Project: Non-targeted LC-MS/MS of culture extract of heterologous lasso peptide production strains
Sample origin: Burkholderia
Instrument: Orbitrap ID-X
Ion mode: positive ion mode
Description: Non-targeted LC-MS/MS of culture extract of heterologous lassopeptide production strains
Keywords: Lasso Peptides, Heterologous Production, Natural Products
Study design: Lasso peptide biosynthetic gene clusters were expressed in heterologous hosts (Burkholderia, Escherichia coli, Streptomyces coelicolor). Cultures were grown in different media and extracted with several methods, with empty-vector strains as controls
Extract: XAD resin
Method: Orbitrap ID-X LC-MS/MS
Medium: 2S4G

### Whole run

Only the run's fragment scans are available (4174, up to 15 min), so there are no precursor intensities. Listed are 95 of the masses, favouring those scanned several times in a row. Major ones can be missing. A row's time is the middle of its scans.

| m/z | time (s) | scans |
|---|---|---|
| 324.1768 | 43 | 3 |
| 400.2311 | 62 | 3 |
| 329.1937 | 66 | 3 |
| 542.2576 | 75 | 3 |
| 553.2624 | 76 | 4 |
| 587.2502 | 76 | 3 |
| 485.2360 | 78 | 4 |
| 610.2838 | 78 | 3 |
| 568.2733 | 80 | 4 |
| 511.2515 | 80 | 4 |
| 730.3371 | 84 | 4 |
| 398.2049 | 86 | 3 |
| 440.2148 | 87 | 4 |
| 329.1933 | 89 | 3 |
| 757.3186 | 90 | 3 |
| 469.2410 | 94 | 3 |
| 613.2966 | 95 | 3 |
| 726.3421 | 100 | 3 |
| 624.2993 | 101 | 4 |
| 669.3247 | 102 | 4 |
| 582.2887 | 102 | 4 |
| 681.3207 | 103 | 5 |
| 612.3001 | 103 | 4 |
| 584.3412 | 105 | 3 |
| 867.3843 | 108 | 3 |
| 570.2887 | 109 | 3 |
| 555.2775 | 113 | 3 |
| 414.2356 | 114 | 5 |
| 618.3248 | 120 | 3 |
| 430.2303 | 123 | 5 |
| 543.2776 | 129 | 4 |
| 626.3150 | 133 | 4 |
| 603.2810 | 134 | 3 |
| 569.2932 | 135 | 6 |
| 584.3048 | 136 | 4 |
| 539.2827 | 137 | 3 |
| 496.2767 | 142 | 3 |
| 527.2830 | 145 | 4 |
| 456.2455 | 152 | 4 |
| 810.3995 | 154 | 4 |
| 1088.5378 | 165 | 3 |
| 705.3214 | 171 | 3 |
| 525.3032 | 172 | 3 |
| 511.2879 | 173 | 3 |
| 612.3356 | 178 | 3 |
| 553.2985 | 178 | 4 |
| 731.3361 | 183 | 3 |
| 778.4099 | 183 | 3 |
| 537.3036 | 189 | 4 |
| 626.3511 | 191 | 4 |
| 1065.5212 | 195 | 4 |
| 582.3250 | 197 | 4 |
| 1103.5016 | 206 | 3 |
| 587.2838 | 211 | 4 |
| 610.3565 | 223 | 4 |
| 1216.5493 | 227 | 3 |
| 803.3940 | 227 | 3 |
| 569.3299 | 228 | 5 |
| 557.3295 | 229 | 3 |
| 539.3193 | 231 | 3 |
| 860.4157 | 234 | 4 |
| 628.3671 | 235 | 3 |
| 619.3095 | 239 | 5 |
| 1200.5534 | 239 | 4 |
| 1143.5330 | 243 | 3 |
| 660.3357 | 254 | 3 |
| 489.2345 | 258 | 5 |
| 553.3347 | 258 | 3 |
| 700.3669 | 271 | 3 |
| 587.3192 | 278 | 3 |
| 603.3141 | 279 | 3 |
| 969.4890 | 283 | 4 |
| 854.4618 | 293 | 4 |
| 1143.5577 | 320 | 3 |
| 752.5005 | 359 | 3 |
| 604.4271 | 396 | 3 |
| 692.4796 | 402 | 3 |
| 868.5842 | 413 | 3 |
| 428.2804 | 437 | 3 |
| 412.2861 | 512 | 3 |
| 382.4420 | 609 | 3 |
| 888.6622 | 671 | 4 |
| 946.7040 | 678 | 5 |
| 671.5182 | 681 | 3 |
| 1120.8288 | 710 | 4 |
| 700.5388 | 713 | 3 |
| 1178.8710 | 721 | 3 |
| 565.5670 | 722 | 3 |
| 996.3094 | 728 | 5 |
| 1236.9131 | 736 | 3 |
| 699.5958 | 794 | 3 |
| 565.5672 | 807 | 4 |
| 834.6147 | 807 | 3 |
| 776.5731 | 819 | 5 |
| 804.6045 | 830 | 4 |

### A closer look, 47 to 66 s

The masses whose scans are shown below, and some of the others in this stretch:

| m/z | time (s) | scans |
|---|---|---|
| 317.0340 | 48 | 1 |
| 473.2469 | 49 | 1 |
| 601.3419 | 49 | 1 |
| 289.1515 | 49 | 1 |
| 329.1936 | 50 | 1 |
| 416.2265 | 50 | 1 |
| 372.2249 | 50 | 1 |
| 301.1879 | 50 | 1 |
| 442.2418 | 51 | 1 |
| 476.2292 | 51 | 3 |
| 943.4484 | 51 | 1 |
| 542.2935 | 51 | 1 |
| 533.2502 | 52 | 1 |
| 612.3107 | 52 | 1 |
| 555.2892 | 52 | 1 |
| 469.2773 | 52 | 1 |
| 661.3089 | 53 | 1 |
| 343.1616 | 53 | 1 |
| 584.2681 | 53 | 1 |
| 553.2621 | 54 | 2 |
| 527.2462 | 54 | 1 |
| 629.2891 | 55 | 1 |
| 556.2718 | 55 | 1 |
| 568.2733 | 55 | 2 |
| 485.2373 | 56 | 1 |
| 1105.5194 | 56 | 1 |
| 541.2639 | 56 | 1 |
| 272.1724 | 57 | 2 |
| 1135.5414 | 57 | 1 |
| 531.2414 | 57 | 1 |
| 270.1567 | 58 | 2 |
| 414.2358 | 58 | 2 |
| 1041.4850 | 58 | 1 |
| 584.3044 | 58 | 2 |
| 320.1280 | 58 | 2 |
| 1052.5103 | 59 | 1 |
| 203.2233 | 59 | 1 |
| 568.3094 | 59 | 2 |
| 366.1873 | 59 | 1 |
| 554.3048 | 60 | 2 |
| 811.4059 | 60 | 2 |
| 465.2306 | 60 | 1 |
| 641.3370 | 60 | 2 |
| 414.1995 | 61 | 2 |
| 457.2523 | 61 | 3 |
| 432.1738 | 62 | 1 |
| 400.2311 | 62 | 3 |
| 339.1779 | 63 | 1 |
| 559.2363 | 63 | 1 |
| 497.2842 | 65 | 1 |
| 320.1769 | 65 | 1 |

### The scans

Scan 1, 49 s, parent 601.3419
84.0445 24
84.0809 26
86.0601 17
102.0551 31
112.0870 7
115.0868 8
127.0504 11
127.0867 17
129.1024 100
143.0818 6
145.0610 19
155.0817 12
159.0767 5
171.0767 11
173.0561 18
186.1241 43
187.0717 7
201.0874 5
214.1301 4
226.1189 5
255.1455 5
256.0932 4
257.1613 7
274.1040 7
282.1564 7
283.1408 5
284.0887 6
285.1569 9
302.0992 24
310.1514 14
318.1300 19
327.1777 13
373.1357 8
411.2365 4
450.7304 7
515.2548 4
Small ions: 173.0561 C6H9N2O4+, 171.0767 C7H11N2O3+, 159.0767 C6H11N2O3+, 145.0610 C5H9N2O3+, 143.0818 C6H11N2O2+, 129.1024 C6H13N2O+, 127.0504 C5H7N2O2+, 115.0868 C5H11N2O+, 112.0870 C5H10N3+, 102.0551 C4H8NO2+, 86.0601 C4H8NO+, 84.0809 C5H10N+, 84.0445 C4H6NO+. Commonly read as 84.0809 (lysine or pipecolate immonium), 84.0445 (glutamate or glutamine fragment), though other structures fit. Candidate ion formulas, none certain: C23H49N6O12+ 0.10. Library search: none.

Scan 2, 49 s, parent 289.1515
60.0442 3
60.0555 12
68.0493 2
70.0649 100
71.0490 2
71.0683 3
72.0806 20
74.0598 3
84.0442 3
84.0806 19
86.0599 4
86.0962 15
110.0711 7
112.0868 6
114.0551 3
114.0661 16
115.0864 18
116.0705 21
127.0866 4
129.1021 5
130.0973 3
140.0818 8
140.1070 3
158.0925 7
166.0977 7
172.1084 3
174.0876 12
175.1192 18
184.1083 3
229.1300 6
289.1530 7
Small ions: 174.0876 C6H12N3O3+, 166.0977 C8H12N3O+, 158.0925 C6H12N3O2+, 140.0818 C6H10N3O+, 129.1021 C6H13N2O+, 116.0705 C5H10NO2+, 115.0864 C5H11N2O+, 114.0661 C4H8N3O+, 112.0868 C5H10N3+, 110.0711 C5H8N3+, 86.0962 C5H12N+, 84.0806 C5H10N+, 72.0806 C4H10N+, 70.0649 C4H8N+. Commonly read as 84.0806 (lysine or pipecolate immonium), 70.0649 (proline immonium), though other structures fit. Candidate ion formulas, none certain: C11H21N4O5+ 0.25. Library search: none.

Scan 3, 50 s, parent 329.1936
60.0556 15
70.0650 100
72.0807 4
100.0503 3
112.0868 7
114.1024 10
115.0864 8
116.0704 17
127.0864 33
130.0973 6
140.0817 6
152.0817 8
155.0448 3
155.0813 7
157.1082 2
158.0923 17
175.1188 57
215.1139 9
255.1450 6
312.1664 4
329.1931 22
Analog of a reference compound (CCC(C)C(N)C(=O)N1CCCC1C(=O)NC(CCCN=C(N)N)C(=O)O); mass difference -56.0626, -C4H8. Formula C13H24N6O4, [M+H]+. The scaffold is a hypothesis.
Annotated peaks: 70.0650 C4H8N+ | 72.0807 C4H10N+ | 112.0868 C5H10N3+ | 114.1024 C5H12N3+ | 115.0864 C5H11N2O+ | 116.0704 C5H10NO2+ | 130.0973 C5H12N3O+ | 140.0817 C6H10N3O+ | 155.0448 C6H7N2O3+ | 157.1082 C6H13N4O+ | 158.0923 C6H12N3O2+ | 175.1188 C6H15N4O2+ | 255.1450 C11H19N4O3+ (loss of C2H6N2O) | 312.1664 C13H22N5O4+ (loss of NH3) | 329.1931 precursor

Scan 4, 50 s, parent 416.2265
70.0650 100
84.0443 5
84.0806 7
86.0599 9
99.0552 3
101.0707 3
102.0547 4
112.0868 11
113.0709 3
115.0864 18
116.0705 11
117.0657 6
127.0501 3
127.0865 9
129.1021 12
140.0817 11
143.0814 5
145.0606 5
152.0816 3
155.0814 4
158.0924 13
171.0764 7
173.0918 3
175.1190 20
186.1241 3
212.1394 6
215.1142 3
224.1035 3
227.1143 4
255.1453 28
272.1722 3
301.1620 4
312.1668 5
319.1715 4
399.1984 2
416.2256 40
Ion C16H30N7O6+, likely [M+H]+ of C16H29N7O6; structure open. Estimated probability 0.97.
Annotated peaks: 70.0650 C4H8N+ | 84.0443 C4H6NO+ | 84.0806 C5H10N+ | 86.0599 C4H8NO+ | 102.0547 C4H8NO2+ | 112.0868 C5H10N3+ | 115.0864 C5H11N2O+ | 116.0705 C5H10NO2+ | 117.0657 C4H9N2O2+ | 129.1021 C6H13N2O+ | 140.0817 C6H10N3O+ | 143.0814 C6H11N2O2+ | 145.0606 C5H9N2O3+ | 158.0924 C6H12N3O2+ | 171.0764 C7H11N2O3+ | 175.1190 C6H15N4O2+ | 212.1394 C10H18N3O2+ | 227.1143 C9H15N4O3+ | 255.1453 C11H19N4O3+ | 312.1668 C13H22N5O4+ | 319.1715 C11H23N6O5+ (loss of C5H7NO) | 416.2256 precursor

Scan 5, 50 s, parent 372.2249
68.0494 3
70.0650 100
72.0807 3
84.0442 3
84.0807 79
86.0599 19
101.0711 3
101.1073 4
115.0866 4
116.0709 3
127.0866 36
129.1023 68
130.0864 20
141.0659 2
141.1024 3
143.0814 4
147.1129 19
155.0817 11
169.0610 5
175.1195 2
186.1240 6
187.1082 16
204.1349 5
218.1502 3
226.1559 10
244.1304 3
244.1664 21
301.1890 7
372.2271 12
Ion C16H30N5O5+, likely [M+H]+ of C16H29N5O5; structure open. Estimated probability 0.97. Likely class: Polypeptides.
Annotated peaks: 70.0650 C4H8N+ | 84.0807 C5H10N+ | 86.0599 C4H8NO+ | 101.1073 C5H13N2+ | 129.1023 C6H13N2O+ | 130.0864 C6H12NO2+ | 143.0814 C6H11N2O2+ | 147.1129 C6H15N2O2+ | 169.0610 C7H9N2O3+ | 186.1240 C8H16N3O2+ | 187.1082 C8H15N2O3+ | 204.1349 C8H18N3O3+ | 226.1559 C11H20N3O2+ | 244.1664 C11H22N3O3+ | 372.2271 precursor
Ranked candidates for C16H29N5O5 [M+H]+: CC(N)C(=O)NCC(=O)N1CCCC1C(=O)NC(CCCCN)C(=O)O (in silico) 23% | other 77%

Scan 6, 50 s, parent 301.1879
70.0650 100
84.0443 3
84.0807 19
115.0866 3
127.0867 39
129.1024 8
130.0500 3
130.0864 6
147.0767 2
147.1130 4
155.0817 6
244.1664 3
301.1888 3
Ion formula C13H25N4O4+; adduct and structure open. Estimated probability 1.00. Likely class: Polypeptides.
Annotated peaks: 70.0650 C4H8N+ | 84.0807 C5H10N+ | 129.1024 C6H13N2O+ | 130.0864 C6H12NO2+ | 147.1130 C6H15N2O2+ | 301.1888 precursor

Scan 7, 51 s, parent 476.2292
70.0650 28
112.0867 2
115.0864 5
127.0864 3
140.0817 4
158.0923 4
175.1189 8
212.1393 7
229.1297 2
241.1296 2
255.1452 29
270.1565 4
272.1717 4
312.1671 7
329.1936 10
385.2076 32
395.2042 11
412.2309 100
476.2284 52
Ion C18H34N7O6S+, likely [M+H]+ of C18H33N7O6S; structure open. Estimated probability 1.00.
Annotated peaks: 70.0650 C4H8N+ | 115.0864 C5H11N2O+ | 140.0817 C6H10N3O+ | 175.1189 C6H15N4O2+ | 212.1393 C10H18N3O2+ | 255.1452 C11H19N4O3+ | 312.1671 C13H22N5O4+ | 329.1936 C13H25N6O4+ | 385.2076 C17H29N4O6+ (loss of CH5N3S) | 395.2042 C17H27N6O5+ | 412.2309 C17H30N7O5+ (loss of CH4OS) | 476.2284 precursor

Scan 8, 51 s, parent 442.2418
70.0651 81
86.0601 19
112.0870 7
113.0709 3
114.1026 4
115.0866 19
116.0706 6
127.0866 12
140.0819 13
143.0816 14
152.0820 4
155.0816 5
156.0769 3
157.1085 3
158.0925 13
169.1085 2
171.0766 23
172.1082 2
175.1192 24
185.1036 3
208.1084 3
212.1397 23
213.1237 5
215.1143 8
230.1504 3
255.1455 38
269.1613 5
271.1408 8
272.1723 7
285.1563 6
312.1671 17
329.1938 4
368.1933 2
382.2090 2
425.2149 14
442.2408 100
Ion C18H32N7O6+, likely [M+H]+ of C18H31N7O6; structure open. Estimated probability 1.00.
Annotated peaks: 70.0651 C4H8N+ | 86.0601 C4H8NO+ | 112.0870 C5H10N3+ | 114.1026 C5H12N3+ | 115.0866 C5H11N2O+ | 116.0706 C5H10NO2+ | 140.0819 C6H10N3O+ | 143.0816 C6H11N2O2+ | 152.0820 C7H10N3O+ | 157.1085 C6H13N4O+ | 158.0925 C6H12N3O2+ | 171.0766 C7H11N2O3+ | 175.1192 C6H15N4O2+ | 208.1084 C10H14N3O2+ | 212.1397 C10H18N3O2+ | 213.1237 C10H17N2O3+ | 215.1143 C8H15N4O3+ | 230.1504 C10H20N3O3+ | 255.1455 C11H19N4O3+ | 269.1613 C12H21N4O3+ | 271.1408 C11H19N4O4+ | 272.1723 C11H22N5O3+ | 285.1563 C12H21N4O4+ | 312.1671 C13H22N5O4+ | 329.1938 C13H25N6O4+ | 425.2149 C18H29N6O6+ (loss of NH3) | 442.2408 precursor

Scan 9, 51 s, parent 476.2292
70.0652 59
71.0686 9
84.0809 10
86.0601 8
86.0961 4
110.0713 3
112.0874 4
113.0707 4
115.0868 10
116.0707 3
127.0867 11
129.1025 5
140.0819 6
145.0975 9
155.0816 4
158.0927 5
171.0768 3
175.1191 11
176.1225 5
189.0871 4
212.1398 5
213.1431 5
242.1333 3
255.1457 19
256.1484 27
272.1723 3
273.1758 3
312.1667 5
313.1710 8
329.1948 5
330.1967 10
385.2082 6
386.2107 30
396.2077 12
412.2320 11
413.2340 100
Ion C18H34N7O6S+, likely [M+H]+ of C18H33N7O6S; structure open. Estimated probability 0.93. Likely class: Polypeptides. This scan alone may not settle the call.
Annotated peaks: 70.0652 C4H8N+ | 84.0809 C5H10N+ | 86.0601 C4H8NO+ | 115.0868 C5H11N2O+ | 129.1025 C6H13N2O+ | 140.0819 C6H10N3O+ | 145.0975 C6H13N2O2+ | 158.0927 C6H12N3O2+ | 175.1191 C6H15N4O2+ | 189.0871 C7H13N2O4+ | 212.1398 C10H18N3O2+ | 213.1431 C11H21N2S+ | 255.1457 C11H19N4O3+ | 256.1484 C12H22N3OS+ | 312.1667 C13H22N5O4+ | 330.1967 C14H28N5O2S+ | 385.2082 C17H29N4O6+ (loss of CH5N3S) | 386.2107 C16H30N6O3S+• | 412.2320 C17H30N7O5+ (loss of CH4OS)

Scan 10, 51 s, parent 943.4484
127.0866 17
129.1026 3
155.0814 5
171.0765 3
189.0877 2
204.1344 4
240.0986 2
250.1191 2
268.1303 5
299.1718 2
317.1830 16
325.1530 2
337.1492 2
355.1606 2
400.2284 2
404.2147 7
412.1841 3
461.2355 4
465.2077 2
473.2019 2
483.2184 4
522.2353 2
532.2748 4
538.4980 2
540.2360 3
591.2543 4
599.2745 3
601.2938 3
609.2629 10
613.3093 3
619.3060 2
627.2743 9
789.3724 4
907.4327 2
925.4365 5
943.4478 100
Mass differences fit H2O to 925.4365. Small ions: 171.0765 C7H11N2O3+, 129.1026 C6H13N2O+. No formula scored well. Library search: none.

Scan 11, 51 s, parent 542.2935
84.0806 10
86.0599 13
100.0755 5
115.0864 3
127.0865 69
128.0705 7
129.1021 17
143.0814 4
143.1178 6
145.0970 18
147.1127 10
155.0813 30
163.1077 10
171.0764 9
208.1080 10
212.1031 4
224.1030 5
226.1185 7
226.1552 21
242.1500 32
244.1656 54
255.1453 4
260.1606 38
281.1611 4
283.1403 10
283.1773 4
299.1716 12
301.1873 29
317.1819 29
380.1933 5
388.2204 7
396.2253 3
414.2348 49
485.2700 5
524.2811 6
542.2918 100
Small ions: 171.0764 C7H11N2O3+, 163.1077 C6H15N2O3+, 147.1127 C6H15N2O2+, 145.0970 C6H13N2O2+, 143.1178 C7H15N2O+, 143.0814 C6H11N2O2+, 129.1021 C6H13N2O+, 128.0705 C6H10NO2+, 100.0755 C5H10NO+, 86.0599 C4H8NO+, 84.0806 C5H10N+. No formula scored well. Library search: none.

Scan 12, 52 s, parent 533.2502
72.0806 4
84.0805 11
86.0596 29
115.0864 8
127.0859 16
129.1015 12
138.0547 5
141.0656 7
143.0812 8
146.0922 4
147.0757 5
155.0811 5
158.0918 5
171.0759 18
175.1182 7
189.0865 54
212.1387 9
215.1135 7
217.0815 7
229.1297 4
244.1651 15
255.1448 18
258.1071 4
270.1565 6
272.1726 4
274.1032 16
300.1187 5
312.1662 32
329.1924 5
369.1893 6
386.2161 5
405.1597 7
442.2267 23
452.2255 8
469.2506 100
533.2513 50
Small ions: 171.0759 C7H11N2O3+, 158.0918 C6H12N3O2+, 143.0812 C6H11N2O2+, 141.0656 C6H9N2O2+, 115.0864 C5H11N2O+, 86.0596 C4H8NO+, 84.0805 C5H10N+. No formula scored well. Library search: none.

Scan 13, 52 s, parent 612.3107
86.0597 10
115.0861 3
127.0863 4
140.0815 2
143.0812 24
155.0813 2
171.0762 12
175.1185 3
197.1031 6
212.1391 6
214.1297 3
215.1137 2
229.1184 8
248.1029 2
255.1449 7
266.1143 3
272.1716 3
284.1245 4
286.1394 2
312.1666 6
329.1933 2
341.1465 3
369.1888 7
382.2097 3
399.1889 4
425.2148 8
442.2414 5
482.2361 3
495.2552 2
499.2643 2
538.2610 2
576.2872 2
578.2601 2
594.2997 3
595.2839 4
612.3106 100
Ion C31H40F2N7O4+; neutral C31H39F2N7O4, RDBE 15; structure open.
Annotated peaks: 86.0597 C4H8NO+ | 115.0861 C5H11N2O+ | 140.0815 C6H10N3O+ | 143.0812 C6H11N2O2+ | 171.0762 C7H11N2O3+ | 175.1185 C6H15N4O2+ | 197.1031 C8H13N4O2+ | 212.1391 C10H18N3O2+ | 214.1297 C8H16N5O2+ | 215.1137 C8H15N4O3+ | 229.1184 C10H17N2O4+ | 248.1029 C12H14N3O3+ | 255.1449 C11H19N4O3+ | 272.1716 C11H22N5O3+ | 286.1394 C18H18F2N+ | 312.1666 C13H22N5O4+ | 382.2097 C23H26F2N3+ | 399.1889 C23H25F2N2O2+ | 425.2148 C24H27F2N4O+ | 538.2610 C29H34F2N5O3+ (loss of C2H6N2O) | 576.2872 C31H36F2N7O2+ (loss of 2 H2O) | 594.2997 C31H38F2N7O3+ (loss of H2O) | 595.2839 C31H37F2N6O4+ (loss of NH3) | 612.3106 precursor

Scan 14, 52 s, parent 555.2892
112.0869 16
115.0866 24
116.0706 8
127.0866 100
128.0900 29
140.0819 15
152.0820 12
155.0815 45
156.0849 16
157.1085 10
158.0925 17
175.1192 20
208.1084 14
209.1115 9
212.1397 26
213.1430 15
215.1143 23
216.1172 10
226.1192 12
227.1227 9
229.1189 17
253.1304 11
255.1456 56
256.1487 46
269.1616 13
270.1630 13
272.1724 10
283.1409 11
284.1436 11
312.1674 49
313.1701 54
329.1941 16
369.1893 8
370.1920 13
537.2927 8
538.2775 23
Ion formula probably C23H39N8O8+. Estimated probability 0.57.
Annotated peaks: 112.0869 C5H10N3+ | 115.0866 C5H11N2O+ | 116.0706 C5H10NO2+ | 140.0819 C6H10N3O+ | 152.0820 C7H10N3O+ | 157.1085 C6H13N4O+ | 158.0925 C6H12N3O2+ | 175.1192 C6H15N4O2+ | 208.1084 C10H14N3O2+ | 212.1397 C10H18N3O2+ | 215.1143 C8H15N4O3+ | 226.1192 C10H16N3O3+ | 253.1304 C11H17N4O3+ | 255.1456 C11H19N4O3+ | 269.1616 C12H21N4O3+ | 272.1724 C11H22N5O3+ | 312.1674 C13H22N5O4+ | 329.1941 C13H25N6O4+ | 369.1893 C15H25N6O5+

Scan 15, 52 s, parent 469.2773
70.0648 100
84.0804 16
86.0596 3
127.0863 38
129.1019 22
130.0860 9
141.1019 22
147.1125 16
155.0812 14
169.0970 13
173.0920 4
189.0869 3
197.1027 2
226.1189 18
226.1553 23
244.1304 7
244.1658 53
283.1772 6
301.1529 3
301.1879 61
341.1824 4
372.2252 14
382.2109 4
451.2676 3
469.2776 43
Ion C21H37N6O6+, likely [M+H]+ of C21H36N6O6; structure open. Estimated probability 0.97. Likely class: Polypeptides.
Annotated peaks: 70.0648 C4H8N+ | 84.0804 C5H10N+ | 129.1019 C6H13N2O+ | 130.0860 C6H12NO2+ | 141.1019 C7H13N2O+ | 147.1125 C6H15N2O2+ | 169.0970 C8H13N2O2+ | 226.1189 C10H16N3O3+ | 226.1553 C11H20N3O2+ | 244.1658 C11H22N3O3+ | 283.1772 C13H23N4O3+ | 301.1879 C13H25N4O4+ | 341.1824 C15H25N4O5+ | 372.2252 C16H30N5O5+ (loss of C5H7NO) | 469.2776 precursor
Ranked candidates for C21H36N6O6 [M+H]+: CC(NC(=O)C1CCCN1)C(=O)NCC(=O)N1CCCC1C(=O)NC(CCCCN)C(=O)O (in silico) 22% | other 78%

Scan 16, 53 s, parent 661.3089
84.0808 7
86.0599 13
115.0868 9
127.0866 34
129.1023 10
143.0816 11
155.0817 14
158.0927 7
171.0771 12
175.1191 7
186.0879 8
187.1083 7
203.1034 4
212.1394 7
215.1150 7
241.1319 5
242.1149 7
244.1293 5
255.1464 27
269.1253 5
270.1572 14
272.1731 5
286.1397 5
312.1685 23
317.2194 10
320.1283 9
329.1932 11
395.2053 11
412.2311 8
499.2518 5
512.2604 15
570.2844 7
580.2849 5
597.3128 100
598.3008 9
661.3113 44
Small ions: 158.0927 C6H12N3O2+, 143.0816 C6H11N2O2+, 129.1023 C6H13N2O+, 115.0868 C5H11N2O+, 86.0599 C4H8NO+, 84.0808 C5H10N+. No formula scored well. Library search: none.

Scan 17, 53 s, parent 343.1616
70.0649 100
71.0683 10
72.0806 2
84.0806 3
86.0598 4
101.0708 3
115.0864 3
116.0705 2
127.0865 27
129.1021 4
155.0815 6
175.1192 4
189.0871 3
Ion C14H23N4O6+, likely [M+H]+ of C14H22N4O6; structure open. Estimated probability 0.85.
Annotated peaks: 70.0649 C4H8N+ | 129.1021 C6H13N2O+
Ranked candidates for C14H22N4O6 [M+H]+: NCC(=O)N1CCCC1C(=O)NCC(=O)N1CC(O)CC1C(=O)O 10% | NCC(=O)N1CCCC1C(=O)N1CC(O)CC1C(=O)NCC(=O)O (in silico) 7% | other 83%

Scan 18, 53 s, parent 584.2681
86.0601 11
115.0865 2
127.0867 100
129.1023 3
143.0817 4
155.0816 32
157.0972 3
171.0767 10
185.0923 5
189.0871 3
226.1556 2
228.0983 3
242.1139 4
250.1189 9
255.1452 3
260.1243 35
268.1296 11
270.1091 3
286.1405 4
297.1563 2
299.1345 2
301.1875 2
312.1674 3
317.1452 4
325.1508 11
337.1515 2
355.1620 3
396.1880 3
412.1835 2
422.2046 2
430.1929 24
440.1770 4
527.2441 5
Ion C24H38N7O10+, likely [M+H]+ of C24H37N7O10; structure open. Estimated probability 0.99.
Annotated peaks: 86.0601 C4H8NO+ | 171.0767 C7H11N2O3+ | 185.0923 C8H13N2O3+ | 250.1189 C12H16N3O3+ | 260.1243 C10H18N3O5+ | 430.1929 C17H28N5O8+ | 440.1770 C18H26N5O8+ | 527.2441 C22H35N6O9+ (loss of C2H3NO)

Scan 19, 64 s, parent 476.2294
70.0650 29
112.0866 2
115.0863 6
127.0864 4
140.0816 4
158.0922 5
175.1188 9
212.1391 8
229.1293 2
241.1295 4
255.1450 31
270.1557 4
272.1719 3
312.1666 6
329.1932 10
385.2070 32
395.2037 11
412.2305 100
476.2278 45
Ion C18H34N7O6S+, likely [M+H]+ of C18H33N7O6S; structure open. Estimated probability 1.00. Likely class: Polypeptides.
Annotated peaks: 70.0650 C4H8N+ | 115.0863 C5H11N2O+ | 158.0922 C6H12N3O2+ | 175.1188 C6H15N4O2+ | 212.1391 C10H18N3O2+ | 255.1450 C11H19N4O3+ | 312.1666 C13H22N5O4+ | 329.1932 C13H25N6O4+ | 395.2037 C17H27N6O5+ | 412.2305 C17H30N7O5+ (loss of CH4OS) | 476.2278 precursor

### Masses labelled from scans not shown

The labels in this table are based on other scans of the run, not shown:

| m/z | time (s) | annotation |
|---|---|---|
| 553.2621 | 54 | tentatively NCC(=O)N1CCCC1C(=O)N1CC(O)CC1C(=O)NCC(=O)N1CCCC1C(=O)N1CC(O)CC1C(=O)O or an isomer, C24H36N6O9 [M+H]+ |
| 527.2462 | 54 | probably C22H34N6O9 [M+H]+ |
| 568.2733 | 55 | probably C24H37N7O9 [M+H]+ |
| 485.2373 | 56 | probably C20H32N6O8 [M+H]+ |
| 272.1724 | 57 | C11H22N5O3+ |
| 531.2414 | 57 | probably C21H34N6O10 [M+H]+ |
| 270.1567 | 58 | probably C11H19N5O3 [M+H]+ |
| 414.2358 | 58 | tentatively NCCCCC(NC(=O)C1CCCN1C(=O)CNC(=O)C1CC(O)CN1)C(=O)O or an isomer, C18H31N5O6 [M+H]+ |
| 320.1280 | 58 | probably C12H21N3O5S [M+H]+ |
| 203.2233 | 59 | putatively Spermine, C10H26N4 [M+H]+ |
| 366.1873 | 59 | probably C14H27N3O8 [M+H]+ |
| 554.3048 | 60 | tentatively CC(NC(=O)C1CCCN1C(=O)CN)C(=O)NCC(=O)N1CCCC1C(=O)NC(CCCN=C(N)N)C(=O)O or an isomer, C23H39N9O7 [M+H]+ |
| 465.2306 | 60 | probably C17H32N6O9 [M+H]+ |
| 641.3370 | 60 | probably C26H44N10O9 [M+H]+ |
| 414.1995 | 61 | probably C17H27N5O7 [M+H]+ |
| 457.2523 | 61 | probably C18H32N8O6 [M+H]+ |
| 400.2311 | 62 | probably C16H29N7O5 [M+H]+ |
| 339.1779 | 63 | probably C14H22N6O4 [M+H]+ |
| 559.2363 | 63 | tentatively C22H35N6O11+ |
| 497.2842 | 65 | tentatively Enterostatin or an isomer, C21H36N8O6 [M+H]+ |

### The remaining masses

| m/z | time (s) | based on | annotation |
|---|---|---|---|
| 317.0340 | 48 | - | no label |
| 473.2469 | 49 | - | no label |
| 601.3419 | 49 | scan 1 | no label |
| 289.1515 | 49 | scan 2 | no label |
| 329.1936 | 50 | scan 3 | probably C13H24N6O4 [M+H]+ |
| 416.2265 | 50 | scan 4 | probably C16H29N7O6 [M+H]+ |
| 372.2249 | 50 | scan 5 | probably C16H29N5O5 [M+H]+ |
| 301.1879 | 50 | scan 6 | C13H25N4O4+ |
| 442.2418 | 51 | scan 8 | probably C18H31N7O6 [M+H]+ |
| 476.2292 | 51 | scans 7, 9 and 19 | probably C18H33N7O6S [M+H]+ |
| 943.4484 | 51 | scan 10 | no label |
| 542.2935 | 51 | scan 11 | no label |
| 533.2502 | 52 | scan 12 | no label |
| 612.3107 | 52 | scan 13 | C31H40F2N7O4+ |
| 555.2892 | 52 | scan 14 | tentatively C23H39N8O8+ |
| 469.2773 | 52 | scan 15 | probably C21H36N6O6 [M+H]+ |
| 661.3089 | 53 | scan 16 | no label |
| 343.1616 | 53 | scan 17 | probably C14H22N4O6 [M+H]+ |
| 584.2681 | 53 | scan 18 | probably C24H37N7O10 [M+H]+ |
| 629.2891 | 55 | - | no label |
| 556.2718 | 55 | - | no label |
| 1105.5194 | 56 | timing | probably [2M+H]+ of the molecule that gives 553.2621 (C24H36N6O9) |
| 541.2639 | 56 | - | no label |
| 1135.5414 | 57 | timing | probably [2M+H]+ of the molecule that gives 568.2733 (C24H37N7O9) |
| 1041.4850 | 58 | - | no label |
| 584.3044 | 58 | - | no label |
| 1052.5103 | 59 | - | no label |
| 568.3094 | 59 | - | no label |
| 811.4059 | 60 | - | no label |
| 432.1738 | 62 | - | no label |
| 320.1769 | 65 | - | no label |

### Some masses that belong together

- At 54 s, 2 masses probably come from one molecule, tentatively NCC(=O)N1CCCC1C(=O)N1CC(O)CC1C(=O)NCC(=O)N1CCCC1C(=O)N1CC(O)CC1C(=O)O or an isomer (C24H36N6O9): 553.2621 [M+H]+ and 1105.5194 [2M+H]+.
- At 55 s, 2 masses probably come from one molecule, C24H37N7O9: 568.2733 [M+H]+ and 1135.5414 [2M+H]+.